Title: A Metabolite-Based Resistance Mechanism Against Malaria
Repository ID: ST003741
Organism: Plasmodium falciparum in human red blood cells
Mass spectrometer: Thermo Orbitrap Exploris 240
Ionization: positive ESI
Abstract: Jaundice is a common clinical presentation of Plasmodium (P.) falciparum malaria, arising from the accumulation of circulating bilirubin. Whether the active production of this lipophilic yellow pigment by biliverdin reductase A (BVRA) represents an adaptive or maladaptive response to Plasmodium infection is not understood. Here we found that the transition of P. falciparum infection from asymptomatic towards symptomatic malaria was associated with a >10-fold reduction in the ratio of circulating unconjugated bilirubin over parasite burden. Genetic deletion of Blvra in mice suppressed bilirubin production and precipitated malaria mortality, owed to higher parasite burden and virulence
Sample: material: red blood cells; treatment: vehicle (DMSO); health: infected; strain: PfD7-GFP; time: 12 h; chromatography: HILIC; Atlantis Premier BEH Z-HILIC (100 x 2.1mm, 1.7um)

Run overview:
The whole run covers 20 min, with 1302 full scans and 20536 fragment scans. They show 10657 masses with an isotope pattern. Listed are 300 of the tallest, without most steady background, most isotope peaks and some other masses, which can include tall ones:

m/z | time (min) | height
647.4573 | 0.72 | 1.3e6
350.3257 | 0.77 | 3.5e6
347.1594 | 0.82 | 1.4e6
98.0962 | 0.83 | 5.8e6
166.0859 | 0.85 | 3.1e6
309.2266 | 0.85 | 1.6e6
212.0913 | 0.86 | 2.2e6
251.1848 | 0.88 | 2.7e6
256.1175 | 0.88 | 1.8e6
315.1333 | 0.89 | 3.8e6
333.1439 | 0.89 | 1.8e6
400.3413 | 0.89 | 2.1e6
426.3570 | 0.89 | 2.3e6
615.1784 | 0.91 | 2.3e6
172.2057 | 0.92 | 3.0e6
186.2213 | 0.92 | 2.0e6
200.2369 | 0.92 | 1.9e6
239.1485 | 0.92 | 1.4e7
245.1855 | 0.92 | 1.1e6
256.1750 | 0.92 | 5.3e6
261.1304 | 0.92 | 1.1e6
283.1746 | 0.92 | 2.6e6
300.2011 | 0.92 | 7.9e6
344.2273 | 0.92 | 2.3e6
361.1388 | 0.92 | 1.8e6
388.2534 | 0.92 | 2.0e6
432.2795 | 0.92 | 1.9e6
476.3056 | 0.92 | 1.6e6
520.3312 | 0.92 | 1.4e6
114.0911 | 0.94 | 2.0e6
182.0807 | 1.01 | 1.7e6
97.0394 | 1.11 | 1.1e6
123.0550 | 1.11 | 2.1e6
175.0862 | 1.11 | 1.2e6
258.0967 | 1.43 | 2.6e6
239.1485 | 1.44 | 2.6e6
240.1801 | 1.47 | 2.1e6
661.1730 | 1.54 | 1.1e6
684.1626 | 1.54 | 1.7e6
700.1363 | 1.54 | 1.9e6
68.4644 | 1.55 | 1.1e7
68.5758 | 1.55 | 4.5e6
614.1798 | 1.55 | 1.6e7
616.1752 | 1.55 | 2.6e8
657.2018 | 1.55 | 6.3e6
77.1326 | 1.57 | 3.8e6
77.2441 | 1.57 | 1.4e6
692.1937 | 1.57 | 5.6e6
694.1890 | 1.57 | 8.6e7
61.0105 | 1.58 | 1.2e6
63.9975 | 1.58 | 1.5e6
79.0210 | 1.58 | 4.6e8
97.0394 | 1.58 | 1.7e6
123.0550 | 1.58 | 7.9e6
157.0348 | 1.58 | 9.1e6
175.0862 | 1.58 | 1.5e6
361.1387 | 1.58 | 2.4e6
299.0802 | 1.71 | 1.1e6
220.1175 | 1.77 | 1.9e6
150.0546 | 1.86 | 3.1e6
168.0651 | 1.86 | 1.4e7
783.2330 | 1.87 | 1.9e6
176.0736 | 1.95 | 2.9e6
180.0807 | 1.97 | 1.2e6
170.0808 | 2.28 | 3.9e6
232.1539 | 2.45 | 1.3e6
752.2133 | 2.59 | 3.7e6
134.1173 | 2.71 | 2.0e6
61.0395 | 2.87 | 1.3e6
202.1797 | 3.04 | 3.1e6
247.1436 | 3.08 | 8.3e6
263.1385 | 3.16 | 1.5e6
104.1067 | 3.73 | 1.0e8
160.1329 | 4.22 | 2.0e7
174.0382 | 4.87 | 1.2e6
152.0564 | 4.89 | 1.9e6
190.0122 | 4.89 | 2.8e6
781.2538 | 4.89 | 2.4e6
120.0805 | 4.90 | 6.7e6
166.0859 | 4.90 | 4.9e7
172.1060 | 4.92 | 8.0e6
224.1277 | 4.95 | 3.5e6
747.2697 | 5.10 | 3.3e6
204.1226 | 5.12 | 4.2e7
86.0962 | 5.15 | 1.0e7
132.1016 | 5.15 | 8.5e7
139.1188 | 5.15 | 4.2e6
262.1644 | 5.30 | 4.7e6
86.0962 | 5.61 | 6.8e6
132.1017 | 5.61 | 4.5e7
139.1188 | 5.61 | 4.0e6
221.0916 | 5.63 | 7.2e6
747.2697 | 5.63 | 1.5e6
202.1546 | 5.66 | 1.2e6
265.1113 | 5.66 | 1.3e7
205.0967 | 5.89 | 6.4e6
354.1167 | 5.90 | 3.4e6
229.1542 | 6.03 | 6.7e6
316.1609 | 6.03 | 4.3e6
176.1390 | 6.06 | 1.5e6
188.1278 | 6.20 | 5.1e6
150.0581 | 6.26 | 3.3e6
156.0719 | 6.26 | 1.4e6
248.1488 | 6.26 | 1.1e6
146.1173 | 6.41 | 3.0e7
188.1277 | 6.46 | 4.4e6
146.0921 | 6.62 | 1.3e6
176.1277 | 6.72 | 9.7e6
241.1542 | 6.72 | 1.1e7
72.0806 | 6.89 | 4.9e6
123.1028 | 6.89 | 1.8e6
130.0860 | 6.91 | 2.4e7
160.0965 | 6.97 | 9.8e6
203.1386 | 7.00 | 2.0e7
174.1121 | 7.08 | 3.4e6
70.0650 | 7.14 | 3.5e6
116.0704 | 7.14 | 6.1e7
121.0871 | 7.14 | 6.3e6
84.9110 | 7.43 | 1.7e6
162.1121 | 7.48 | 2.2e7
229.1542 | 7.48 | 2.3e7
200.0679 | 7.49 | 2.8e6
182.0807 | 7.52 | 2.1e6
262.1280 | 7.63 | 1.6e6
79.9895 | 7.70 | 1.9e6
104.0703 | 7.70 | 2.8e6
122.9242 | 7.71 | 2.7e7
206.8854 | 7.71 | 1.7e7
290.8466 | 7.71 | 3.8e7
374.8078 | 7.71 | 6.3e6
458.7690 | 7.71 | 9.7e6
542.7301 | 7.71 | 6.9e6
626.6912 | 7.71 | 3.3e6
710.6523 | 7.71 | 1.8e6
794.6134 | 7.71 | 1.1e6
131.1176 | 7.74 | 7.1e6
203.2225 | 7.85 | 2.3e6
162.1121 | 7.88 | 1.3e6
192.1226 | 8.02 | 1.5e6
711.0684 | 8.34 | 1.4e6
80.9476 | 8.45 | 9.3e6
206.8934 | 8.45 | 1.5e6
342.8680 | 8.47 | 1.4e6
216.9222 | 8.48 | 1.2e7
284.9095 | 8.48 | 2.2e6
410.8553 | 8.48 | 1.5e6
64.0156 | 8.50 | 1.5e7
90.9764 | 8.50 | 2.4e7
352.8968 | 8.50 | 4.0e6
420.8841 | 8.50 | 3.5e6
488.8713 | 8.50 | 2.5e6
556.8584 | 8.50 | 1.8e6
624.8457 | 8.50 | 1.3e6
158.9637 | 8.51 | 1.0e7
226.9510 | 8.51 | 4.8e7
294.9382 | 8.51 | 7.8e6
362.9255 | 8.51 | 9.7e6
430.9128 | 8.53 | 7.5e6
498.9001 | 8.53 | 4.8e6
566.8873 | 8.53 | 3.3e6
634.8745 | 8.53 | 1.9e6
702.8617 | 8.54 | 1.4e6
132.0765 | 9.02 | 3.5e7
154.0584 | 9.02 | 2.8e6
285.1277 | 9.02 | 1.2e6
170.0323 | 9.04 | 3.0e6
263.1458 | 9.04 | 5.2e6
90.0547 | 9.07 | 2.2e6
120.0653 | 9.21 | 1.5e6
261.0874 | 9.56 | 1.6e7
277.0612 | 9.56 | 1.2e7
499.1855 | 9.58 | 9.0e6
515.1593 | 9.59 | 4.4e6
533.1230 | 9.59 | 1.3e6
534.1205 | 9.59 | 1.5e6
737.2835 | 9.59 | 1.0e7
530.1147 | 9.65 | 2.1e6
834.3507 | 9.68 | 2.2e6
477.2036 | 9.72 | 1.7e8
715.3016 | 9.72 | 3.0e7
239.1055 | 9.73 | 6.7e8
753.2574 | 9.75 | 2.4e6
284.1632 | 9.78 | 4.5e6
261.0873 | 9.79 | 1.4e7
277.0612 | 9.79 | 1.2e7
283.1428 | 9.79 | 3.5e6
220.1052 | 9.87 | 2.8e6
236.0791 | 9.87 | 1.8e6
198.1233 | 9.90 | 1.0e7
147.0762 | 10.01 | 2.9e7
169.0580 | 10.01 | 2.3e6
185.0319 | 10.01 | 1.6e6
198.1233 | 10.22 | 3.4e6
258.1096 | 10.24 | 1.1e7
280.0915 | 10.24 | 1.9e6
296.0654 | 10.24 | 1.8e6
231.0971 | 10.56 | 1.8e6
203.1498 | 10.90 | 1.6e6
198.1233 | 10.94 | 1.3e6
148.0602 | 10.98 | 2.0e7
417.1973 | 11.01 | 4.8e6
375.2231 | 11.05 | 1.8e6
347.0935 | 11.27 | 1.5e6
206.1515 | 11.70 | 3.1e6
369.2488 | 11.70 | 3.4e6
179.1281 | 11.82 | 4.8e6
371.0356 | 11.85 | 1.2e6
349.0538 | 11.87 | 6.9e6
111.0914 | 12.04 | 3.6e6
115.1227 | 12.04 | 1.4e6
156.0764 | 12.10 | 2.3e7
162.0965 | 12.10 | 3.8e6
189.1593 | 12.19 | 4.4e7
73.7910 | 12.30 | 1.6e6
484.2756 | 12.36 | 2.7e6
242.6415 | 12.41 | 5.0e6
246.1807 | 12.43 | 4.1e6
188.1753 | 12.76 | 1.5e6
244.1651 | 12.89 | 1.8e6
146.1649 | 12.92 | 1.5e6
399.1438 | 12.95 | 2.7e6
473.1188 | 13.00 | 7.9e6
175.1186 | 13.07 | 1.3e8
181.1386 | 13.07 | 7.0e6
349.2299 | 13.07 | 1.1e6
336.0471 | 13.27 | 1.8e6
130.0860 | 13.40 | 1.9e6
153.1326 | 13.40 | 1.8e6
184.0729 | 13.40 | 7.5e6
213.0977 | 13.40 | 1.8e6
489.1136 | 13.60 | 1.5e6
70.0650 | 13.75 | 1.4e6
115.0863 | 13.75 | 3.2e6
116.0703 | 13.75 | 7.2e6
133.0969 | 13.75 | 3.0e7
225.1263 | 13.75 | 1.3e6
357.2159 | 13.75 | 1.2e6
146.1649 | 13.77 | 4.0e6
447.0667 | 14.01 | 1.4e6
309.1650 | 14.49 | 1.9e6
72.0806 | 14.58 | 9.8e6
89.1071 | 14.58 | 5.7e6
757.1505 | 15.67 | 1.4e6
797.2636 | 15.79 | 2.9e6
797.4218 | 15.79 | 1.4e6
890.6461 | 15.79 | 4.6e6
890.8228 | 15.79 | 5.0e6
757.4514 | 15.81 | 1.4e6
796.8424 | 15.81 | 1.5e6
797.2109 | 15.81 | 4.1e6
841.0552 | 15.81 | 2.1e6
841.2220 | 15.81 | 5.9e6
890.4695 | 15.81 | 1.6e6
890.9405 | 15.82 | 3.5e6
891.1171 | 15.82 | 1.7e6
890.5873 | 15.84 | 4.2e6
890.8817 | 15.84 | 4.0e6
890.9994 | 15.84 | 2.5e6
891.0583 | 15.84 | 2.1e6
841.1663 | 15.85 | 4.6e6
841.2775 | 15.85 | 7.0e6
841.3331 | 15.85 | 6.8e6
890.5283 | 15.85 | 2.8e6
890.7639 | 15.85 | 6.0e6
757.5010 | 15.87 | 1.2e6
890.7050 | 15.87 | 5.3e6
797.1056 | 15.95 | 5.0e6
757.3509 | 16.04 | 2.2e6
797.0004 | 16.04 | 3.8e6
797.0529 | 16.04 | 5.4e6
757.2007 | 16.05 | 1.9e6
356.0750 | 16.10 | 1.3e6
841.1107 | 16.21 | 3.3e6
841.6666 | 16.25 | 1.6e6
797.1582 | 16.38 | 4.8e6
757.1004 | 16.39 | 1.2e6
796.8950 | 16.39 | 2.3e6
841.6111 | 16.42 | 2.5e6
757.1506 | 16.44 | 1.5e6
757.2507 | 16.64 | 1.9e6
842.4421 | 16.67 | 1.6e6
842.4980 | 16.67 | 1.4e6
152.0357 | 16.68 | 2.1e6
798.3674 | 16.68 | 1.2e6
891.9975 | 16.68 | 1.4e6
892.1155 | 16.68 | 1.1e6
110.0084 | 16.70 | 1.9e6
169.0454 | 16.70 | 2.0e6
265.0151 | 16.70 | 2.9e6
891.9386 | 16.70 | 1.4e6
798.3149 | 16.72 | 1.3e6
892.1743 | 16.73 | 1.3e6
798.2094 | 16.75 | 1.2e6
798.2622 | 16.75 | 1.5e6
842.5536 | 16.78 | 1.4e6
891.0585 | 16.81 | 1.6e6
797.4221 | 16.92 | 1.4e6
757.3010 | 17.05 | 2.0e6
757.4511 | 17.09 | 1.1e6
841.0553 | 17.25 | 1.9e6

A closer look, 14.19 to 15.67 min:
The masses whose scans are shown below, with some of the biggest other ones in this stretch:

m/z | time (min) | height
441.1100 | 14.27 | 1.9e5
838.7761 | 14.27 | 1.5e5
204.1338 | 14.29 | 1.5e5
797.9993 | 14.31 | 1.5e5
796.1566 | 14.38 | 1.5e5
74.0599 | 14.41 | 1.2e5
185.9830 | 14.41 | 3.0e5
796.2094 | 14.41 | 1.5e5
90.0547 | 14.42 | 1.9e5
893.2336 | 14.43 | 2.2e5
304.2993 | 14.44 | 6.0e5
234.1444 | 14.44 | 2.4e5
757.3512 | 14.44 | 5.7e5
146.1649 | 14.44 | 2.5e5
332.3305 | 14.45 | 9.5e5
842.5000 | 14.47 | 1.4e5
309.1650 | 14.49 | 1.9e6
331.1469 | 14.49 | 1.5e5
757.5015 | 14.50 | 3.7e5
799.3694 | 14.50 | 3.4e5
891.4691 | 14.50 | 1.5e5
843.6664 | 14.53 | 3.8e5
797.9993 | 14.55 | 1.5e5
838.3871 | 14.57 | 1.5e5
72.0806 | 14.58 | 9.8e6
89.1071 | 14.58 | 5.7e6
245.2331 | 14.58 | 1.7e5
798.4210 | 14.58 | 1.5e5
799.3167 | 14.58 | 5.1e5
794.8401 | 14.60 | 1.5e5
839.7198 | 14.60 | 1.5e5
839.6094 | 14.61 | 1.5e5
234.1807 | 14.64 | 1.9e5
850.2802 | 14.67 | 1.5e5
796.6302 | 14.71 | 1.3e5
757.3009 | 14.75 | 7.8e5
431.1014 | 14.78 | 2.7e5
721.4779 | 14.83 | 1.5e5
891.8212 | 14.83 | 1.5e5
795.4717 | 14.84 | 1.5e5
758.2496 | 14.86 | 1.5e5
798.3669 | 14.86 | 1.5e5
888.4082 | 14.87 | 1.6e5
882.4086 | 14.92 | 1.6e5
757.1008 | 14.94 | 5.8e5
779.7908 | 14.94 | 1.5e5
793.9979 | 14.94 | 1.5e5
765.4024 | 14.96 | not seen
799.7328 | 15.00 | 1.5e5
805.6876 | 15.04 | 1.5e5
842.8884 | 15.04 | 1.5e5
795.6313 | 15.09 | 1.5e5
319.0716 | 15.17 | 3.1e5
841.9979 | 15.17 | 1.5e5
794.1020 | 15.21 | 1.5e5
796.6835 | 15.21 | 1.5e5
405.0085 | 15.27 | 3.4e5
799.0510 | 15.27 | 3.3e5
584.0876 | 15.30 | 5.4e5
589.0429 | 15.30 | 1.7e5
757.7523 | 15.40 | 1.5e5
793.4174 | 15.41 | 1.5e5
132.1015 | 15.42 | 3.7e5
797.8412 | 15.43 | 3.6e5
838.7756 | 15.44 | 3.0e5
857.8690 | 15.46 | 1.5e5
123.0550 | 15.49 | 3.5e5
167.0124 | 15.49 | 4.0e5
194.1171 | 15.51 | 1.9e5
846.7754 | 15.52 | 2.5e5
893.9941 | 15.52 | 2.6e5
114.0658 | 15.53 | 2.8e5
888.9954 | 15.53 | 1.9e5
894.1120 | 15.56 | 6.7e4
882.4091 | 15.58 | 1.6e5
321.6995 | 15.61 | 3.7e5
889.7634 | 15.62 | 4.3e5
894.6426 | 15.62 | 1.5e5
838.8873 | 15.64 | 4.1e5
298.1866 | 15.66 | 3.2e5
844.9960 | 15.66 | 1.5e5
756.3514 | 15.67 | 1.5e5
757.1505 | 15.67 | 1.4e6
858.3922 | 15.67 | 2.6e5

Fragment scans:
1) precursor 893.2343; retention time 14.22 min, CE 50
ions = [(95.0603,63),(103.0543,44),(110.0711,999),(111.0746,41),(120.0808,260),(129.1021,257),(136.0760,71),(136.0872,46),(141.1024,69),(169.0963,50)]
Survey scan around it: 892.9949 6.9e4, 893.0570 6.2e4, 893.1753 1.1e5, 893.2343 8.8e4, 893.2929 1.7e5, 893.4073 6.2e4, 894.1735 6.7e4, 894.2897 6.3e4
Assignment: By mass alone: 141.1024 C7H13N2O+, 136.0760 C8H10NO+, 129.1021 C6H13N2O+, 120.0808 C8H10N+, 110.0711 C5H8N3+, 95.0603 C5H7N2+. The spectrum may be mixed.

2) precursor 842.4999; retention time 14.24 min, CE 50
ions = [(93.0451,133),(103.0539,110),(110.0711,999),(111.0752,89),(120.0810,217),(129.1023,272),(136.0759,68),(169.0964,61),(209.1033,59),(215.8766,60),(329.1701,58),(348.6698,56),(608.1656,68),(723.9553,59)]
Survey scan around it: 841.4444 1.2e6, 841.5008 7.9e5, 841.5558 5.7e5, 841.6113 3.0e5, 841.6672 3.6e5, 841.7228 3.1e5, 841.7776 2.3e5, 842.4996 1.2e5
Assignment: By mass alone: 136.0759 C8H10NO+, 129.1023 C6H13N2O+, 120.0810 C8H10N+, 110.0711 C5H8N3+, 103.0539 C8H7+, 93.0451 C5H5N2+. The spectrum may be mixed.

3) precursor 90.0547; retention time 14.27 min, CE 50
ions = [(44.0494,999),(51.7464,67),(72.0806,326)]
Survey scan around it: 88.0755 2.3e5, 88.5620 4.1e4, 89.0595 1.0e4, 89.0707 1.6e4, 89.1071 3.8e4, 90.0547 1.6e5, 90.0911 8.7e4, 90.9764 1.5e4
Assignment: Tentatively Alanine, CC(N)C(=O)O (C3H7NO2, [M+H]+). Likely class: Carboxylic acids and derivatives.
Peak assignments:
44.0494 = C2H6N+ (loss of CH2O2)
Chance of each structure for C3H7NO2 [M+H]+:
Alanine, CC(N)C(=O)O, p=0.51
Sarcosine, CNCC(=O)O, p=0.13
none of these, p=0.36

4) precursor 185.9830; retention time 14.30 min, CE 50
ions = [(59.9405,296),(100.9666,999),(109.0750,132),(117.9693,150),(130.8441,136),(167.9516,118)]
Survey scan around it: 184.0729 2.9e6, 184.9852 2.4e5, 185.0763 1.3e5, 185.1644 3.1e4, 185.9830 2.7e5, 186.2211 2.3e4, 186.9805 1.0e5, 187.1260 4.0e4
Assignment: Reads as inorganic or metal-containing ion.

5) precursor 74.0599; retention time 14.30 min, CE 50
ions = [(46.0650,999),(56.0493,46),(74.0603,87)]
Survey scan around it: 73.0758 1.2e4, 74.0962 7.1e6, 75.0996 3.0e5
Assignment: Tentatively Dimethylformamide, CN(C)C=O (C3H7NO, [M+H]+). The spectrum may be mixed.
Peak assignments:
46.0650 = C2H8N+ (loss of CO)
56.0493 = C3H6N+ (loss of H2O)
74.0603 = C3H8NO+ (precursor)
Chance of each structure for C3H7NO [M+H]+:
Dimethylformamide, CN(C)C=O, p=0.53
N-Methylacetamide, CNC(C)=O, p=0.13
Aminoacetone, CC(=O)CN, p=0.04
Propanamide, CCC(N)=O, p=0.03
none of these, p=0.27

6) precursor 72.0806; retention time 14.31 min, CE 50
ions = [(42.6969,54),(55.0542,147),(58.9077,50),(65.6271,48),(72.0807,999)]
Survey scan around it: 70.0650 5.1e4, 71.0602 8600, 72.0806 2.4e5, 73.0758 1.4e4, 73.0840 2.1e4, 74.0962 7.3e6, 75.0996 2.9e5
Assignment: The ion is C4H10N+. A better scan would help confirm this.

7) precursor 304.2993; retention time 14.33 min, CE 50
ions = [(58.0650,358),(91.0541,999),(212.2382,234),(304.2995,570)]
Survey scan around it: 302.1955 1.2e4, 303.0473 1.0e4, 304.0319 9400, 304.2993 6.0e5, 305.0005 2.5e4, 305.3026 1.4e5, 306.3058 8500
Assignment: [M]+ of C21H38N: Benzododecinium, CCCCCCCCCCCC[N+](C)(C)Cc1ccccc1, or an isomer much like it. Likely class: Benzene and substituted derivatives.
Peak assignments:
58.0650 = C3H8N+
91.0541 = C7H7+
304.2995 = C21H38N+ (precursor)

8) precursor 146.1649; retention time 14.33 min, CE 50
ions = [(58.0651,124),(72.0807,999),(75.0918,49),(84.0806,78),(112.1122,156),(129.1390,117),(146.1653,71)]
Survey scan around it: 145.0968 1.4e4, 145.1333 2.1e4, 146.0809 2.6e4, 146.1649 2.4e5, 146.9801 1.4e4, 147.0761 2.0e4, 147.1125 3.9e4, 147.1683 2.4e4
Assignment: Putatively spermidine (C7H19N3, [M+H]+): C(CCN)NCCCCN. Compound class: Organonitrogen compounds.
Peak assignments:
58.0651 = C3H8N+ (loss of C4H12N2)
72.0807 = C4H10N+ (*CCCCN)
75.0918 = C3H11N2+ (loss of C4H9N)
129.1390 = C7H17N2+ (loss of NH3)
146.1653 = C7H20N3+ (precursor)

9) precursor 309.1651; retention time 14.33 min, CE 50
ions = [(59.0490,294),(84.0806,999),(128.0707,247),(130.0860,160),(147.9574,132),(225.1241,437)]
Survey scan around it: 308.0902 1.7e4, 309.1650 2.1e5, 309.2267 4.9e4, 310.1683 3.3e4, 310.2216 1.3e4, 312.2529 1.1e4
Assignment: The ion is C12H25N2O7+.
Peak assignments:
59.0490 = C3H7O+
84.0806 = C5H10N+
128.0707 = C6H10NO2+ (loss of C6H15NO5)
130.0860 = C6H12NO2+ (loss of C6H13NO5)
Chance of each structure for C12H24N2O7 [M+H]+:
fructosyl-lysine, NC(CCCCNCC(=O)C(O)C(O)C(O)CO)C(=O)O, p=0.30
none of these, p=0.70

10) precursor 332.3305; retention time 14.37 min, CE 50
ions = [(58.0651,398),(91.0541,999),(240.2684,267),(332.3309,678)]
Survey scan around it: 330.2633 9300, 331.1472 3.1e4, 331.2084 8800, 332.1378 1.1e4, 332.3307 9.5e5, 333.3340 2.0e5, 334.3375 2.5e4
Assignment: The ion is C23H42N+. Likely class: Benzene and substituted derivatives.
Peak assignments:
58.0651 = C3H8N+
91.0541 = C7H7+
240.2684 = C16H34N+ (loss of C7H8)
332.3309 = C23H42N+ (precursor)

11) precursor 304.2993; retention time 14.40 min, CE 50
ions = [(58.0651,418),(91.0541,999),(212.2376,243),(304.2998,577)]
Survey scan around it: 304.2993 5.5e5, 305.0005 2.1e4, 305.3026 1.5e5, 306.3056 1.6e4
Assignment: [M]+ of C21H38N: Benzododecinium, CCCCCCCCCCCC[N+](C)(C)Cc1ccccc1, or an isomer much like it. Likely class: Benzene and substituted derivatives.
Peak assignments:
58.0651 = C3H8N+
91.0541 = C7H7+
212.2376 = C14H30N+ (loss of C7H8)
304.2998 = C21H38N+ (precursor)

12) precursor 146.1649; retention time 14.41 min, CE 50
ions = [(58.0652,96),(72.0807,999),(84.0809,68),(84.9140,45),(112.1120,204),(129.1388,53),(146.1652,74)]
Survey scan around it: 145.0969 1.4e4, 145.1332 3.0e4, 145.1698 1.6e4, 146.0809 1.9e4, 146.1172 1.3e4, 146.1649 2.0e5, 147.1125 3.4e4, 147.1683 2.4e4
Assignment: Level 2: spermidine | C7H19N3 | [M+H]+ | NCCCCNCCCN. Belongs to Organic nitrogen compounds / Organonitrogen compounds.
Peak assignments:
58.0652 = C3H8N+ (loss of C4H12N2)
72.0807 = C4H10N+ (*CCCCN)
129.1388 = C7H17N2+ (loss of NH3)
146.1652 = C7H20N3+ (precursor)

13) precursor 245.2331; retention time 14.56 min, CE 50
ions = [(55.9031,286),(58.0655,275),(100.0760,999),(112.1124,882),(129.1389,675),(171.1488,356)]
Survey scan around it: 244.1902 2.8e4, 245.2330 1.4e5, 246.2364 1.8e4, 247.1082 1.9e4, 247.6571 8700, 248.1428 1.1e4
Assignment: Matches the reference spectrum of N1-acetylspermine. Formula C12H28N4O, ion [M+H]+, structure C(N)CCNCCCCNCCCNC(C)=O. (Organic acids and derivatives > Carboxylic acids and derivatives).
Peak assignments:
58.0655 = C3H8N+ (loss of C9H21N3O)
100.0760 = C5H10NO+ (*CCCNC(C)=O)
112.1124 = C7H14N+ (loss of C5H15N3O)
129.1389 = C7H17N2+ (*CCCCNCCCN)
171.1488 = C9H19N2O+ (*CCCCNCCCNC(C)=O)

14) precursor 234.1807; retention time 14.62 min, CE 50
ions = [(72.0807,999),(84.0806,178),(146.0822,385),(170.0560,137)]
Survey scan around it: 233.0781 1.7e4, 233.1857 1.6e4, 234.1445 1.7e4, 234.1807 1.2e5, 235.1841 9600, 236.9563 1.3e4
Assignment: The ion is C10H24N3O3+.
Peak assignments:
72.0807 = C4H10N+ (loss of C6H14N2O3)
84.0806 = C5H10N+ (loss of C5H14N2O3)

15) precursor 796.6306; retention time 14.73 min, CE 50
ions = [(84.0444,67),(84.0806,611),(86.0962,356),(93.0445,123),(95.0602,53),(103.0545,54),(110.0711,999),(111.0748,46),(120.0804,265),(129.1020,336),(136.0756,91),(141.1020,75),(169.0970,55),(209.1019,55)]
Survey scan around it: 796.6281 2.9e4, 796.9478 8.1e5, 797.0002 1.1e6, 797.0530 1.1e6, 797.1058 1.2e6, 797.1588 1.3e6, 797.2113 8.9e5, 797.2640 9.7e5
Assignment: By mass alone: 169.0970 C8H13N2O2+, 141.1020 C7H13N2O+, 136.0756 C8H10NO+, 129.1020 C6H13N2O+, 120.0804 C8H10N+, 110.0711 C5H8N3+, 103.0545 C8H7+, 95.0602 C5H7N2+, 93.0445 C5H5N2+, 86.0962 C5H12N+, 84.0806 C5H10N+, 84.0444 C4H6NO+. The spectrum may be mixed.

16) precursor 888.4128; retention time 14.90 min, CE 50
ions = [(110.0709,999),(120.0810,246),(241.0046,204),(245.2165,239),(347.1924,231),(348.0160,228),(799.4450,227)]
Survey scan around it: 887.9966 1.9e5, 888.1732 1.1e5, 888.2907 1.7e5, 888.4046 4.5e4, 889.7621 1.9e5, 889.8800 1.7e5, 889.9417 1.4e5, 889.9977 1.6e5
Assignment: By mass alone: 120.0810 C8H10N+, 110.0709 C5H8N3+. The spectrum may be mixed.

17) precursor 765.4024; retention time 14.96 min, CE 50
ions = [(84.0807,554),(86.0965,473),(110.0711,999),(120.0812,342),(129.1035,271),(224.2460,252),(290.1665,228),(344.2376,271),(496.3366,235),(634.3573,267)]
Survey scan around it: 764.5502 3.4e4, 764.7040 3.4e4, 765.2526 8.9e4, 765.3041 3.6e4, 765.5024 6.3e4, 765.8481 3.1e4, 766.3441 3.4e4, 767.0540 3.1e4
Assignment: By mass alone: 110.0711 C5H8N3+, 86.0965 C5H12N+, 84.0807 C5H10N+.

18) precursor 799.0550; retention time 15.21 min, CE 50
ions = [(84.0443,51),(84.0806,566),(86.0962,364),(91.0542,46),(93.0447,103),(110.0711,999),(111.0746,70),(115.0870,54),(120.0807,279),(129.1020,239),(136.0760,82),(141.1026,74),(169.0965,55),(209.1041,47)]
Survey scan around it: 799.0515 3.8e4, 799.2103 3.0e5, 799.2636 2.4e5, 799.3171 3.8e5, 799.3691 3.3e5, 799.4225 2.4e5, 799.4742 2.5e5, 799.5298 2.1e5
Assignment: By mass alone: 169.0965 C8H13N2O2+, 136.0760 C8H10NO+, 129.1020 C6H13N2O+, 120.0807 C8H10N+, 110.0711 C5H8N3+, 93.0447 C5H5N2+, 86.0962 C5H12N+, 84.0806 C5H10N+, 84.0443 C4H6NO+. The spectrum may be mixed.

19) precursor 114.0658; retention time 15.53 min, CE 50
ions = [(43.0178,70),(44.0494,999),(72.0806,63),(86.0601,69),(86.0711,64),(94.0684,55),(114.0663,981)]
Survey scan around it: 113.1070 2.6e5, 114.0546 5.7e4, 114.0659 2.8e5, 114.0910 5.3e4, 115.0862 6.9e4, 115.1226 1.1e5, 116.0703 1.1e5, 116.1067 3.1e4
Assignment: Likely Creatinine, CN1CC(=O)NC1=N (C4H7N3O, [M+H]+). Likely class: Carboxylic acids and derivatives.
Peak assignments:
43.0178 = C2H3O+ (loss of C2H5N3)
44.0494 = C2H6N+ (loss of C2H2N2O)
86.0711 = C3H8N3+ (loss of CO)
114.0663 = C4H8N3O+ (precursor)
Chance of each structure for C4H7N3O [M+H]+:
Creatinine, CN1CC(=O)NC1=N, p=0.87
none of these, p=0.13

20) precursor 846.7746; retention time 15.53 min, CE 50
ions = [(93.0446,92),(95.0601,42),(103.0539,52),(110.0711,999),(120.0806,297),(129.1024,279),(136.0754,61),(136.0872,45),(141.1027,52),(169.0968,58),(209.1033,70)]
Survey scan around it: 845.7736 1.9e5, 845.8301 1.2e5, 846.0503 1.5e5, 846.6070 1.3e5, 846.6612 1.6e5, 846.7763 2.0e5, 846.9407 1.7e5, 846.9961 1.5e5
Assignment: By mass alone: 169.0968 C8H13N2O2+, 136.0754 C8H10NO+, 129.1024 C6H13N2O+, 120.0806 C8H10N+, 110.0711 C5H8N3+, 103.0539 C8H7+, 93.0446 C5H5N2+. The spectrum may be mixed.

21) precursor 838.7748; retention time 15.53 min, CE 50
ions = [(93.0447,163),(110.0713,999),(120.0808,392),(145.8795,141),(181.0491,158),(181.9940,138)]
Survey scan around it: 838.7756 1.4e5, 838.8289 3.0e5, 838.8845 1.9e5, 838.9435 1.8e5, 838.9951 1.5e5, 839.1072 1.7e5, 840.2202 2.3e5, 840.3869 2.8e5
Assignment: By mass alone: 120.0808 C8H10N+, 110.0713 C5H8N3+, 93.0447 C5H5N2+. The spectrum may be mixed.

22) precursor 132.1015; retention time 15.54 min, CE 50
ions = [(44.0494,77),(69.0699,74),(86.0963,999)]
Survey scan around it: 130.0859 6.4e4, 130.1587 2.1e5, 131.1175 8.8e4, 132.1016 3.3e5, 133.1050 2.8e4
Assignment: [M+H]+ of C6H13NO2; probably Leucine, CC(C)CC(N)C(=O)O or a near isomer. Likely class: Carboxylic acids and derivatives.
Peak assignments:
44.0494 = C2H6N+ (loss of C4H8O2)
69.0699 = C5H9+ (loss of CH5NO2)
86.0963 = C5H12N+ (loss of CH2O2)

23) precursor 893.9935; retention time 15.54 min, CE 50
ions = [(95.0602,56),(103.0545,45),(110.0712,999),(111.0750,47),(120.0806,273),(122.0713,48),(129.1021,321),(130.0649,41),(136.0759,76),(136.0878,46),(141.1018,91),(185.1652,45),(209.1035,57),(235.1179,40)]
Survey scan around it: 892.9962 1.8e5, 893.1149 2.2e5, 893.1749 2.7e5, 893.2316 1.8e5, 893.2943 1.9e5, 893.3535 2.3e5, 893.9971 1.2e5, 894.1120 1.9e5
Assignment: By mass alone: 141.1018 C7H13N2O+, 136.0759 C8H10NO+, 129.1021 C6H13N2O+, 120.0806 C8H10N+, 110.0712 C5H8N3+, 95.0602 C5H7N2+. The spectrum may be mixed.

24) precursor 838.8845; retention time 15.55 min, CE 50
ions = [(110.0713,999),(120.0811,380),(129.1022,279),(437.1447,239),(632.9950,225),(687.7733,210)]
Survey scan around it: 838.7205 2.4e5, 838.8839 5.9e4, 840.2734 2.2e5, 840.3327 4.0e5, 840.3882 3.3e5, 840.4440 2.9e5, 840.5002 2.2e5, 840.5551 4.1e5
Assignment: By mass alone: 129.1022 C6H13N2O+, 110.0713 C5H8N3+. The spectrum may be mixed.

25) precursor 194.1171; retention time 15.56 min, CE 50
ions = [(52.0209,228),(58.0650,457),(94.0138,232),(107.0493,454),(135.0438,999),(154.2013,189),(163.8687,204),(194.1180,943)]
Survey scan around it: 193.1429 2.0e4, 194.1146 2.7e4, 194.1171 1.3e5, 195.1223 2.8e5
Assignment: Losses from the precursor: C3H9N to 135.0438. By mass alone: 107.0493 C7H7O+, 58.0650 C3H8N+.

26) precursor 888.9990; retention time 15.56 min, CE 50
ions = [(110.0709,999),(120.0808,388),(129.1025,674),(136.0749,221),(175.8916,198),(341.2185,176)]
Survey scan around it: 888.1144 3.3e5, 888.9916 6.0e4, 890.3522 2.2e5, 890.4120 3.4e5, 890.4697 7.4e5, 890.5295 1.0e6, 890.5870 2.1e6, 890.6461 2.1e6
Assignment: By mass alone: 129.1025 C6H13N2O+, 120.0808 C8H10N+, 110.0709 C5H8N3+. The spectrum may be mixed.

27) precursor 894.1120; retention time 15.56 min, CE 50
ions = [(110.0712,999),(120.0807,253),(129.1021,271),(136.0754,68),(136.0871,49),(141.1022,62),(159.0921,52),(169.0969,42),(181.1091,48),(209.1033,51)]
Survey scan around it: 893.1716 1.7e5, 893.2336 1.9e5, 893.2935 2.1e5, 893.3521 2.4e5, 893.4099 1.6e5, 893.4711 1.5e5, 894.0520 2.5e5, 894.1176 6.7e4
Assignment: By mass alone: 141.1022 C7H13N2O+, 136.0754 C8H10NO+, 129.1021 C6H13N2O+, 120.0807 C8H10N+, 110.0712 C5H8N3+. The spectrum may be mixed.

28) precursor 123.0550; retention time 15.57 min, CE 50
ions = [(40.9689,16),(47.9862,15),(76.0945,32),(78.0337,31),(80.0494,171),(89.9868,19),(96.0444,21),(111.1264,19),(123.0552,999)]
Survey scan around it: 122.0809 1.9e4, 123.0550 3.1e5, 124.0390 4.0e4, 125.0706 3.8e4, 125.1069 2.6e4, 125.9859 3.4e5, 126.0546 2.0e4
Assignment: Tentatively Nicotinamide, NC(=O)c1cccnc1 or a related isomer (C6H6N2O, [M+H]+). Likely class: Pyridines and derivatives.
Peak assignments:
78.0337 = C5H4N+ (loss of CH3NO)
80.0494 = C5H6N+ (loss of HNCO)
96.0444 = C5H6NO+ (loss of HCN)
123.0552 = C6H7N2O+ (precursor)
Chance of each structure for C6H6N2O [M+H]+:
Nicotinamide, NC(=O)c1cccnc1, p=0.46
none of these, p=0.54

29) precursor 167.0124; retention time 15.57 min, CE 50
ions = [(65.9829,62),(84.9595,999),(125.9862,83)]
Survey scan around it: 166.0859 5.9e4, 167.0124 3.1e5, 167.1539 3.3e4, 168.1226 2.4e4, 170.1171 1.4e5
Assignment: Probably not a sample metabolite as such: calcium adduct ion, CaC5H7N2O2+. A better scan would help confirm this.

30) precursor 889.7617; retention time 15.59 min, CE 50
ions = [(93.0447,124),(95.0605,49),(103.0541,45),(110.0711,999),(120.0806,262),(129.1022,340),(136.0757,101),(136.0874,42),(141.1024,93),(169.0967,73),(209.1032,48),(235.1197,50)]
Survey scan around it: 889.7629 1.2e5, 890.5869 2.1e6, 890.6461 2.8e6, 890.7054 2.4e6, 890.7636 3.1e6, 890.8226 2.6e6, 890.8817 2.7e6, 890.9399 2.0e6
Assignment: By mass alone: 169.0967 C8H13N2O2+, 141.1024 C7H13N2O+, 136.0757 C8H10NO+, 129.1022 C6H13N2O+, 120.0806 C8H10N+, 110.0711 C5H8N3+, 93.0447 C5H5N2+. The spectrum may be mixed.

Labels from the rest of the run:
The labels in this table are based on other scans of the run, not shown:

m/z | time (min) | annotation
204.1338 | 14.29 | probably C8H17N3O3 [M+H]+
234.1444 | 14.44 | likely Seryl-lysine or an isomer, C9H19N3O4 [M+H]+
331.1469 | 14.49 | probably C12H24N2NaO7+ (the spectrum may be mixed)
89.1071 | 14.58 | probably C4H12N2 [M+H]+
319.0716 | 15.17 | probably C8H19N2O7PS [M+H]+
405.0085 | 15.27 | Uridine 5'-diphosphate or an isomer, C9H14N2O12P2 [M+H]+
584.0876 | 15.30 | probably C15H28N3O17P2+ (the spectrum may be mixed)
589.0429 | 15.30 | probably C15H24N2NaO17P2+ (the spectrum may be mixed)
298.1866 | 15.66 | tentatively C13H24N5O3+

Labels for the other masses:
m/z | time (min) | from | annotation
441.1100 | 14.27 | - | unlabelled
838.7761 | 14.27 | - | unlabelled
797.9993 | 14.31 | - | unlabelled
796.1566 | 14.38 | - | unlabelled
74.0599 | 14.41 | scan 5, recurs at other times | tentatively Dimethylformamide, C3H7NO [M+H]+ (the spectrum may be mixed), usually a lab contaminant (perhaps background, or a peak's tail)
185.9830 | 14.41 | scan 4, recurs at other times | probably an inorganic or metal-containing ion (perhaps background, or a peak's tail)
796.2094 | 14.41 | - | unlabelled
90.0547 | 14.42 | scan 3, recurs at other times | tentatively Alanine, C3H7NO2 [M+H]+ (perhaps background, or a peak's tail)
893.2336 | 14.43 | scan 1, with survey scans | probably an isotope peak of 891.2349
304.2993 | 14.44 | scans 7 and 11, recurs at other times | Benzododecinium or an isomer, C21H38N [M]+, usually a lab contaminant (perhaps background, or a peak's tail)
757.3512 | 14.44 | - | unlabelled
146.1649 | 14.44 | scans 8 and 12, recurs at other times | putatively spermidine, C7H19N3 [M+H]+ (perhaps background, or a peak's tail)
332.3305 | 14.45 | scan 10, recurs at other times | C23H42N+ (perhaps background, or a peak's tail)
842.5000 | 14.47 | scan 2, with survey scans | probably an isotope peak of 840.4988
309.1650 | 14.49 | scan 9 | C12H25N2O7+
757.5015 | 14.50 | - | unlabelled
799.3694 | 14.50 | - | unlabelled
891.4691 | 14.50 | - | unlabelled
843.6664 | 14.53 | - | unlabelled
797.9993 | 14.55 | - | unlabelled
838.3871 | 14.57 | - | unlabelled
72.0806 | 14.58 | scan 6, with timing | probably [M+H-NH3]+ of the molecule that gives 89.1071 (C4H12N2)
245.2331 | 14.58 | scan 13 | putatively N1-acetylspermine, C12H28N4O [M+H]+
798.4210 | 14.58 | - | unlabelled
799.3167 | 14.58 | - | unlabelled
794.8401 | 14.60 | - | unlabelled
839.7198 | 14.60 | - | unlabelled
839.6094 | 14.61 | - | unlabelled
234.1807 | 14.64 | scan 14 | C10H24N3O3+
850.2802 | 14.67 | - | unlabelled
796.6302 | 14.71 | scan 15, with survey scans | probably an isotope peak of 794.6306
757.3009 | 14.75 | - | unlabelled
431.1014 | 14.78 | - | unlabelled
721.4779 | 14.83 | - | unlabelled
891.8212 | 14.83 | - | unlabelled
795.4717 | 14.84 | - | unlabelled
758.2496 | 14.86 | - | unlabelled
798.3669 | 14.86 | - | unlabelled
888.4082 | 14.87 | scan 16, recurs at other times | unlabelled (perhaps background, or a peak's tail)
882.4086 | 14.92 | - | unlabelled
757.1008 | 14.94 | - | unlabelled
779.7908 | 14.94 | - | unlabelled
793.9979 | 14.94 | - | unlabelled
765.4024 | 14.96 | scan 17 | unlabelled
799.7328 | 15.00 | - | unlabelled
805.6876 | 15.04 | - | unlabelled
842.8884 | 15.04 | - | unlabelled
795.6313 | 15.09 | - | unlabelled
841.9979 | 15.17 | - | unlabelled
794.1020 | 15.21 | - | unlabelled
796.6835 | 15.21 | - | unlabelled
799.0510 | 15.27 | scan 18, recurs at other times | unlabelled (perhaps background, or a peak's tail)
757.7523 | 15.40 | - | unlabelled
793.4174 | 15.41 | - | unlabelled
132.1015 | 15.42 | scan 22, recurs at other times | likely Leucine or an isomer, C6H13NO2 [M+H]+ (perhaps background, or a peak's tail)
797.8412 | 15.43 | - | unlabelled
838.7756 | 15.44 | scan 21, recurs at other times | unlabelled (perhaps background, or a peak's tail)
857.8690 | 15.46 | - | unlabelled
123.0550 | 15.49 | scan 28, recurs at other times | tentatively Nicotinamide or an isomer, C6H6N2O [M+H]+ (perhaps background, or a peak's tail)
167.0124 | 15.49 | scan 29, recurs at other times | probably a calcium adduct ion (perhaps background, or a peak's tail)
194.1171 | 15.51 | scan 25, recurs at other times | unlabelled (perhaps background, or a peak's tail)
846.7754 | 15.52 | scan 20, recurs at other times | unlabelled (perhaps background, or a peak's tail)
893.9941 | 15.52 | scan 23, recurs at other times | unlabelled (perhaps background, or a peak's tail)
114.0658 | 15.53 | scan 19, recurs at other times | likely Creatinine, C4H7N3O [M+H]+ (perhaps background, or a peak's tail)
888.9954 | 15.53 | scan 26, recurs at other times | unlabelled (perhaps background, or a peak's tail)
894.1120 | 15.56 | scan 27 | unlabelled
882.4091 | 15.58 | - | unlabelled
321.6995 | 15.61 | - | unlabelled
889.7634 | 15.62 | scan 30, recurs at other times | unlabelled (perhaps background, or a peak's tail)
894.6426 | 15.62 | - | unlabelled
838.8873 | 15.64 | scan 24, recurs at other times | unlabelled (perhaps background, or a peak's tail)
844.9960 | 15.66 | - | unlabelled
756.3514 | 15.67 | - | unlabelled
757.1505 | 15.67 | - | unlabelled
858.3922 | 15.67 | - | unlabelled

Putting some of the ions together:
- At 14.58 min, 2 masses probably come from one molecule, C4H12N2: 89.1071 [M+H]+ and 72.0806 [M+H-NH3]+.